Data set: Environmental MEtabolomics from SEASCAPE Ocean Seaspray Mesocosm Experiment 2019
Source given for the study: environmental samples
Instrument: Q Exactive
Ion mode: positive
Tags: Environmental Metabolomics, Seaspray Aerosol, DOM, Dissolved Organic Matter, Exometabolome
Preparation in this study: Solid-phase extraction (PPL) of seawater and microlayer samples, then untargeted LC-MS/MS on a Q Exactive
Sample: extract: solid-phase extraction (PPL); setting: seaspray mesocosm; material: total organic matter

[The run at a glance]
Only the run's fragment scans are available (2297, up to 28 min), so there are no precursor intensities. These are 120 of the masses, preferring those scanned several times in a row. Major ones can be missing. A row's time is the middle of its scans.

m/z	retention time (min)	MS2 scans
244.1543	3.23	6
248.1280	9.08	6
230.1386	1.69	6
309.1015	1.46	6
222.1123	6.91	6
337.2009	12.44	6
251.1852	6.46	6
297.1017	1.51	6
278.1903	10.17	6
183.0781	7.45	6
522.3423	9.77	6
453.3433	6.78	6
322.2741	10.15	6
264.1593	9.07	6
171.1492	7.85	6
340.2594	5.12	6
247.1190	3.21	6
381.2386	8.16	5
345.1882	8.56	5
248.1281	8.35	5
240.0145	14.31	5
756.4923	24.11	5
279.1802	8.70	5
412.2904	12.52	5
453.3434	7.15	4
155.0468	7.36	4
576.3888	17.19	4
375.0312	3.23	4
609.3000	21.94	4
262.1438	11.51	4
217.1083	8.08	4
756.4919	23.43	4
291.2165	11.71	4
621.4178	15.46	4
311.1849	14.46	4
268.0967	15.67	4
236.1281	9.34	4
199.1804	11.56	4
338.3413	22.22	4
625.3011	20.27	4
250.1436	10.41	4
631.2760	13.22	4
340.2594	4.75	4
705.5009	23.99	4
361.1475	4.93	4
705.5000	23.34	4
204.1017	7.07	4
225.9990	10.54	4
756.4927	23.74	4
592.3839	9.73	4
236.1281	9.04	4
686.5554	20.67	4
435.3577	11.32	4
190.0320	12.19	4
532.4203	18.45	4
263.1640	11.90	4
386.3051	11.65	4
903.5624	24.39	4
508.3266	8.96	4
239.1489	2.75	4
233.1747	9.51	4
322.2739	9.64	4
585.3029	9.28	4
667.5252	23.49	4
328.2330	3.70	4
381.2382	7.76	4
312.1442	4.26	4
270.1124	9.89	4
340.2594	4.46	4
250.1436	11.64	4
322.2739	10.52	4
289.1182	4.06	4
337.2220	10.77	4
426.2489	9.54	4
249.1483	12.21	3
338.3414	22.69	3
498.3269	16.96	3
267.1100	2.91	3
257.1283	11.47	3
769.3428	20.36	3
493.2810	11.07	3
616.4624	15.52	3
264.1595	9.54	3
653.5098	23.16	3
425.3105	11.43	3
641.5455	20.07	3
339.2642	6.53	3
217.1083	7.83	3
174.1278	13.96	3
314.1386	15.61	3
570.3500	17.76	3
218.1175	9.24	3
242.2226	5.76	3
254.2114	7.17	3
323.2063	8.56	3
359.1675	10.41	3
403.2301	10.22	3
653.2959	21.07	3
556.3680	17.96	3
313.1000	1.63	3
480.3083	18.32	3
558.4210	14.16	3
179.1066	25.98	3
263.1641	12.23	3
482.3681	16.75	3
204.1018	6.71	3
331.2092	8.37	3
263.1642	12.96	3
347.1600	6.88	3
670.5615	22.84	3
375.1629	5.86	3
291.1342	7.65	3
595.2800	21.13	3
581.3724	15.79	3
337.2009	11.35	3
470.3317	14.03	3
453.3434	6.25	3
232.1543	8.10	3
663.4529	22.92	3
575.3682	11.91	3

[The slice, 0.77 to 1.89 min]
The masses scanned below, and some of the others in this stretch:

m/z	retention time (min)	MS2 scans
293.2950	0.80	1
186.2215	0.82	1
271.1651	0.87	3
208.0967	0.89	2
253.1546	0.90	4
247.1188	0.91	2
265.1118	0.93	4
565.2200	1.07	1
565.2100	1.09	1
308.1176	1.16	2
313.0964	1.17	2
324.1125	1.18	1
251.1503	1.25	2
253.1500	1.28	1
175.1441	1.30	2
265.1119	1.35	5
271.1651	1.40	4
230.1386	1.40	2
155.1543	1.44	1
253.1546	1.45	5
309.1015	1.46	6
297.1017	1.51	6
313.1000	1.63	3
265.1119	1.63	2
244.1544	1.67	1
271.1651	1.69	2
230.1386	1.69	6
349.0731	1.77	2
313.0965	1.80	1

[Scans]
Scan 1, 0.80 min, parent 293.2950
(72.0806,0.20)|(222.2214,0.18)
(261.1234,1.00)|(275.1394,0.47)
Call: The ion is C19H37N2+. A better scan would help confirm this.

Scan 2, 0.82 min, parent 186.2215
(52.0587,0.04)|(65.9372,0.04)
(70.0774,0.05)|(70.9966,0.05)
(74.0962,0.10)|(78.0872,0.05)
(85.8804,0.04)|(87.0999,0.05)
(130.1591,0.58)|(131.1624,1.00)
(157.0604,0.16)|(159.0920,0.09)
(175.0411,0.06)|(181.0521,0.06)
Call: Fragment formulas: 130.1591 C8H20N+, 74.0962 C4H12N+. The ion is C12H28N+. Much of the strong signal is not assigned to this ion.

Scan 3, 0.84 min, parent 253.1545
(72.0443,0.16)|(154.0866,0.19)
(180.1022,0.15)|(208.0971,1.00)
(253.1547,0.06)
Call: Assigned product ions: 208.0971 C11H14NO3+, 180.1022 C10H14NO2+, 154.0866 C8H12NO2+, 72.0443 C3H6NO+. Ion C13H21N2O3+, likely [M+H]+ of C13H20N2O3; structure open. Confidence 0.76.
Candidates for C13H20N2O3 [M+H]+, with the chance of each:
  COc1ccc(OC(=O)N(C)C)c(CN(C)C)c1: 6%
  COc1ccc(CN(C)C)c(OC(=O)N(C)C)c1: 4%
  something else: 90%

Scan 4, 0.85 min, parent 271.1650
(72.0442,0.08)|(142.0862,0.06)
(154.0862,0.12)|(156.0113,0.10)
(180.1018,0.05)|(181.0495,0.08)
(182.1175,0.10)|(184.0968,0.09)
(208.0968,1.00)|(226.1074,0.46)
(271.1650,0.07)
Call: Fragment formulas: 226.1074 C11H16NO4+, 208.0968 C11H14NO3+, 184.0968 C9H14NO3+, 182.1175 C10H16NO2+, 154.0862 C8H12NO2+, 72.0442 C3H6NO+. Ion C13H23N2O4+, likely [M+H]+ of C13H22N2O4; structure open. Confidence 0.76.

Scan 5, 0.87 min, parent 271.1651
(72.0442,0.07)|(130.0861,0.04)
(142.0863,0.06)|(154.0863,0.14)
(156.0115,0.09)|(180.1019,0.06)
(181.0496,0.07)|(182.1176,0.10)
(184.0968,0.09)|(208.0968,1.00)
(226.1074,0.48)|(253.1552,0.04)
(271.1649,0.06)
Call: Ion C13H23N2O4+, likely [M+H]+ of C13H22N2O4; structure open. Confidence 0.76.

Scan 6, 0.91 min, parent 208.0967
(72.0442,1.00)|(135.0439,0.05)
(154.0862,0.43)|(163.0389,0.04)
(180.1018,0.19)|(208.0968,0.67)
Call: The ion is C11H14NO3+. Confidence 1.00.

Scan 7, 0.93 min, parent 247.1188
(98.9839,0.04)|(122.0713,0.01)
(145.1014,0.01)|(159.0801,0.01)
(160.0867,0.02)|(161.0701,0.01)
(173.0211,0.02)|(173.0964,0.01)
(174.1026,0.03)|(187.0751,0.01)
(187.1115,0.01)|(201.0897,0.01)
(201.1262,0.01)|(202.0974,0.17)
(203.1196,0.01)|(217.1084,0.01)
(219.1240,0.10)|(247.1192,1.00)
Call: Ion C12H15N4O2+, likely [M+H]+ of C12H14N4O2; structure open. Confidence 0.72.

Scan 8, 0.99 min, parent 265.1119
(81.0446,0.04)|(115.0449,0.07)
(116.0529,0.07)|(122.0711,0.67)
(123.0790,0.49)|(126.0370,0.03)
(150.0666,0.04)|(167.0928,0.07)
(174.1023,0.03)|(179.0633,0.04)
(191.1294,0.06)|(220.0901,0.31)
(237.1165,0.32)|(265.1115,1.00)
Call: Assigned ions: 237.1165 C11H17N4S+, 220.0901 C11H14N3S+, 122.0711 C6H8N3+, 116.0529 C5H10NS+. The ion is C12H17N4OS+. Confidence 0.93.

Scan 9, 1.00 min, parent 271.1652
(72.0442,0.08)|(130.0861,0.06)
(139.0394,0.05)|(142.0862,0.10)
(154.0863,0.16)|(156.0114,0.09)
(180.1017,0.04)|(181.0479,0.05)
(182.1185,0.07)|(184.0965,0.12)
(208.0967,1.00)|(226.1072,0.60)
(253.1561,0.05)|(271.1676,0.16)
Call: Fragments: 226.1072 C11H16NO4+, 208.0967 C11H14NO3+, 184.0965 C9H14NO3+, 154.0863 C8H12NO2+. Ion C13H23N2O4+, likely [M+H]+ of C13H22N2O4; structure open. Confidence 0.74.

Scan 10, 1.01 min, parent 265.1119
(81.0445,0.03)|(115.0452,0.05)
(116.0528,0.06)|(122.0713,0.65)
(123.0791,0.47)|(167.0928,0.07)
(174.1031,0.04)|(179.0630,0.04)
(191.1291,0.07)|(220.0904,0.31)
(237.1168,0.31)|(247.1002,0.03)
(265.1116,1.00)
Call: Peaks explained: 237.1168 C11H17N4S+, 220.0904 C11H14N3S+, 191.1291 C10H15N4+, 167.0928 C7H11N4O+, 122.0713 C6H8N3+, 116.0528 C5H10NS+. The ion is C12H17N4OS+. Confidence 0.93.

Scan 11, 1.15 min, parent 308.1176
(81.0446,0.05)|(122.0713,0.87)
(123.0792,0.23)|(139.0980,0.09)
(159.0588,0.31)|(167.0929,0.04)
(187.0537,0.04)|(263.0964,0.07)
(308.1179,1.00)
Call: The ion is C13H18N5O2S+. Confidence 0.91.

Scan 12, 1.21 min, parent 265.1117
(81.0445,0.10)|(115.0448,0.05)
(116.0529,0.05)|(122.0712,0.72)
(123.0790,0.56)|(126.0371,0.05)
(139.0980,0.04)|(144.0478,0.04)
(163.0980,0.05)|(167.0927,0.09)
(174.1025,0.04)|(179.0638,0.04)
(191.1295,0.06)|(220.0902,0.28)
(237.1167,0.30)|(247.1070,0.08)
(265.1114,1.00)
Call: The ion is C12H17N4OS+. Confidence 0.93.

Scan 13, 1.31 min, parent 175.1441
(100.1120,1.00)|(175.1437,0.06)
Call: Ion C8H19N2O2+, likely [M+H]+ of C8H18N2O2; structure open. Confidence 0.97. Class: Carboxylic acids and derivatives.
Candidates for C8H18N2O2 [M+H]+, with the chance of each:
  3-amino-2-hydroxyoctanamide, CCCCCC(N)C(O)C(N)=O: 9%
  6-aminohexyl 2-aminoacetate, NCCCCCCOC(=O)CN: 5%
  something else: 86%

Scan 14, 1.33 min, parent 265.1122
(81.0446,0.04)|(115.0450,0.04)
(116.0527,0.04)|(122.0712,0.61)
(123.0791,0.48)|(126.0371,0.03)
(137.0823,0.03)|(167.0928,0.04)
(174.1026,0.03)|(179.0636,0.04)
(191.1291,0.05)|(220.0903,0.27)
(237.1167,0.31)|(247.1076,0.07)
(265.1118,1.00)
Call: The ion is C12H17N4OS+. Confidence 0.93.

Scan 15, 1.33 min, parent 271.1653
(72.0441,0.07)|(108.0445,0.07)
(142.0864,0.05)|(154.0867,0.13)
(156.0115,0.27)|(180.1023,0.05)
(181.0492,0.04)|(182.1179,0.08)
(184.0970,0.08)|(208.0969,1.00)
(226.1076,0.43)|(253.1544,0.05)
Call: Ion C13H23N2O4+, likely [M+H]+ of C13H22N2O4; structure open. Confidence 0.74.

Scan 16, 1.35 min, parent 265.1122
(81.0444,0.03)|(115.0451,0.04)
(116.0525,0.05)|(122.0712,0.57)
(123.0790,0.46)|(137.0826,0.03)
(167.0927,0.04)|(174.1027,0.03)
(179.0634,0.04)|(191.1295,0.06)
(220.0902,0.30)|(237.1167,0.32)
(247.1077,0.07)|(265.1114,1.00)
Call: Fragment formulas: 237.1167 C11H17N4S+, 220.0902 C11H14N3S+, 191.1295 C10H15N4+, 122.0712 C6H8N3+. The ion is C12H17N4OS+. Confidence 0.93.

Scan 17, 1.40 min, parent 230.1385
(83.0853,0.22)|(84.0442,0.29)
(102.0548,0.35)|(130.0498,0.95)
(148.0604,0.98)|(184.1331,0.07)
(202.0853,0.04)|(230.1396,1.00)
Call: [M+H]+ of C11H19NO4; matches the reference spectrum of O=C(O)CCC(NC1CCCCC1)C(=O)O.

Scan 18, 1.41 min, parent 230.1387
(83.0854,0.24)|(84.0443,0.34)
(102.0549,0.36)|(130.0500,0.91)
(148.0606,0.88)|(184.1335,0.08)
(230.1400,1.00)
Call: [M+H]+ of C11H19NO4; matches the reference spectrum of O=C(O)CCC(NC1CCCCC1)C(=O)O.

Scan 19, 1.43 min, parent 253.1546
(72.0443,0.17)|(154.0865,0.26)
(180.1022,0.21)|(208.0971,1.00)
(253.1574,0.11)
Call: Ion C13H21N2O3+, likely [M+H]+ of C13H20N2O3; structure open. Confidence 0.76.
Candidates for C13H20N2O3 [M+H]+, with the chance of each:
  COc1ccc(OC(=O)N(C)C)c(CN(C)C)c1: 6%
  COc1ccc(CN(C)C)c(OC(=O)N(C)C)c1: 4%
  something else: 90%

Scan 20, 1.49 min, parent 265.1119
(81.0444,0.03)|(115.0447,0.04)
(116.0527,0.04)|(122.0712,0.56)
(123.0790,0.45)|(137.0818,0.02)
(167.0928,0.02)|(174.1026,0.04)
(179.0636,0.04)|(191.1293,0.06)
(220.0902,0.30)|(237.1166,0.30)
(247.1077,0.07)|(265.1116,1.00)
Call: The ion is C12H17N4OS+. Confidence 0.93.

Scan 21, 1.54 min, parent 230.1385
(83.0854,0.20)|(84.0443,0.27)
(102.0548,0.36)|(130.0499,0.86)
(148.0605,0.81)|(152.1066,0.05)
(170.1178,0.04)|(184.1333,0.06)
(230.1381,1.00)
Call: [M+H]+ of C11H19NO4; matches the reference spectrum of O=C(O)CCC(NC1CCCCC1)C(=O)O. A positional isomer or stereoisomer could give the same spectrum.

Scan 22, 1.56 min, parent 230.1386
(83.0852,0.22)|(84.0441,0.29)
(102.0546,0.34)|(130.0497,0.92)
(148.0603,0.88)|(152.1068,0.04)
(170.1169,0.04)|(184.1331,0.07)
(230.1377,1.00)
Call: Assigned ions: 148.0603 C5H10NO4+, 130.0497 C5H8NO3+. [M+H]+ of C11H19NO4; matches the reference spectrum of O=C(O)CCC(NC1CCCCC1)C(=O)O.

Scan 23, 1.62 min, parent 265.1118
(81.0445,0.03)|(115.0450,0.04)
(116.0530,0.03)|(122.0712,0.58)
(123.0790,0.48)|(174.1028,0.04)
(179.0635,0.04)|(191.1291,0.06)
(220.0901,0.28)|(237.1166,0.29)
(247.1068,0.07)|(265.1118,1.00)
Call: The ion is C12H17N4OS+. Confidence 0.93.

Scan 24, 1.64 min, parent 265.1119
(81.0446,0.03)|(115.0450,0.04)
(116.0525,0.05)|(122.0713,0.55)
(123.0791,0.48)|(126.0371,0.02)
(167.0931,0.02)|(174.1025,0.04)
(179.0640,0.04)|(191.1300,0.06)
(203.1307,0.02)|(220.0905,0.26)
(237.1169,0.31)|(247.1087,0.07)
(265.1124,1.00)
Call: The ion is C12H17N4OS+. Confidence 0.93.

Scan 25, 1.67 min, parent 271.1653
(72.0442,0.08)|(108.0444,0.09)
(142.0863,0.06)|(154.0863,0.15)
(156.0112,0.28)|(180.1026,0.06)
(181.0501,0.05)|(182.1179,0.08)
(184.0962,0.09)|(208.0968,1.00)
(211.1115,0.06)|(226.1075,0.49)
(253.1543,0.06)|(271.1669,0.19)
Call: The ion is C13H23N2O4+. Another ion of the same compound would help confirm this. Confidence 0.91.

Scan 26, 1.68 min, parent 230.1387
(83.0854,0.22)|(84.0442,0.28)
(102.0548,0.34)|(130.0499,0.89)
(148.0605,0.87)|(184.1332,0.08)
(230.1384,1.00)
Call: Peaks explained: 148.0605 C5H10NO4+, 130.0499 C5H8NO3+, 102.0548 C4H8NO2+. C11H19NO4, [M+H]+, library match (level 2). SMILES O=C(O)CCC(NC1CCCCC1)C(=O)O

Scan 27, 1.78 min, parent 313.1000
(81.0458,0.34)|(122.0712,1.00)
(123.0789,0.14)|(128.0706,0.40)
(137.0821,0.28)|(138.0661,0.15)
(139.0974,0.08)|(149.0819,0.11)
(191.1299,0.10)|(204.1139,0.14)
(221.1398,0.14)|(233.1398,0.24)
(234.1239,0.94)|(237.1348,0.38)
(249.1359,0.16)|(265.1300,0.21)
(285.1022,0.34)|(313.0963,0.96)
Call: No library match. No formula scored well. Small ions: 149.0819 C7H9N4+, 138.0661 C6H8N3O+, 137.0821 C6H9N4+, 128.0706 C6H10NO2+, 122.0712 C6H8N3+.

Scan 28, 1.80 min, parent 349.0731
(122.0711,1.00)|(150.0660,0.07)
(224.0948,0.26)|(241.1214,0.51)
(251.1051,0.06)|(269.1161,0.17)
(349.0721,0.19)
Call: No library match. No formula scored well. Mass differences fit SO3 to 269.1161. Small ions: 122.0711 C6H8N3+.

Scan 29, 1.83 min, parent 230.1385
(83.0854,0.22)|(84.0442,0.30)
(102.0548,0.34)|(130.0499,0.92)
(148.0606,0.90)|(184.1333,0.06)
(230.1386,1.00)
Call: Assigned ions: 148.0606 C5H10NO4+, 130.0499 C5H8NO3+, 102.0548 C4H8NO2+. [M+H]+ of C11H19NO4; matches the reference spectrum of O=C(O)CCC(NC1CCCCC1)C(=O)O.

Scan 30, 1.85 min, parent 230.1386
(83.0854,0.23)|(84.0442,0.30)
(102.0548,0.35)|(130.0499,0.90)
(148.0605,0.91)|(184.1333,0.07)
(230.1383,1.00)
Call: Fragments: 184.1333 C10H18NO2+, 148.0605 C5H10NO4+, 130.0499 C5H8NO3+, 102.0548 C4H8NO2+, 84.0442 C4H6NO+, 83.0854 C6H11+. Level 2: C11H19NO4 | [M+H]+ | O=C(O)CCC(NC1CCCCC1)C(=O)O

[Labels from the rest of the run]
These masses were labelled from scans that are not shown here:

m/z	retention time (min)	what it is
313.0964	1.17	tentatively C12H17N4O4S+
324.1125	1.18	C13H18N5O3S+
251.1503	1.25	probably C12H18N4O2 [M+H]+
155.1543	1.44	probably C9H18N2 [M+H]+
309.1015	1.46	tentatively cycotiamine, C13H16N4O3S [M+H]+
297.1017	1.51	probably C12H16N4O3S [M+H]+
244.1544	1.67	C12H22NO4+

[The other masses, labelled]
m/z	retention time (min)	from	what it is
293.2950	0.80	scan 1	probably C19H37N2+
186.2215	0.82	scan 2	probably C12H28N+ (the spectrum may be mixed)
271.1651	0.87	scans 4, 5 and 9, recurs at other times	probably C13H22N2O4 [M+H]+ (perhaps background, or a peak's tail)
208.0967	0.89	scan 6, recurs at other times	C11H14NO3+ (perhaps background, or a peak's tail)
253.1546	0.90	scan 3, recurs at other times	probably C13H20N2O3 [M+H]+ (perhaps background, or a peak's tail)
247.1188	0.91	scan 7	probably C12H14N4O2 [M+H]+
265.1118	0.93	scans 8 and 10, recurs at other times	C12H17N4OS+ (perhaps background, or a peak's tail)
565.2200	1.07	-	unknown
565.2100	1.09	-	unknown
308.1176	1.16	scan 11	C13H18N5O2S+
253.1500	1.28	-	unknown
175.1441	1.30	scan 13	probably C8H18N2O2 [M+H]+
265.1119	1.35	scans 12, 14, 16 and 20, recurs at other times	C12H17N4OS+ (perhaps background, or a peak's tail)
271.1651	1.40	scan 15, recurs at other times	probably C13H22N2O4 [M+H]+ (perhaps background, or a peak's tail)
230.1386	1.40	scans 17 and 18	putatively O=C(O)CCC(NC1CCCCC1)C(=O)O, C11H19NO4 [M+H]+
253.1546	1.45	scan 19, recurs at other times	probably C13H20N2O3 [M+H]+ (perhaps background, or a peak's tail)
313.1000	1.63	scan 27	unknown
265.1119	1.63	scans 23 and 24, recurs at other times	C12H17N4OS+ (perhaps background, or a peak's tail)
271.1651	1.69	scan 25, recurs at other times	probably C13H23N2O4+ (perhaps background, or a peak's tail)
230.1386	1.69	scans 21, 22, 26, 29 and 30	putatively O=C(O)CCC(NC1CCCCC1)C(=O)O, C11H19NO4 [M+H]+
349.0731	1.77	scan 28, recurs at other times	unknown (perhaps background, or a peak's tail)
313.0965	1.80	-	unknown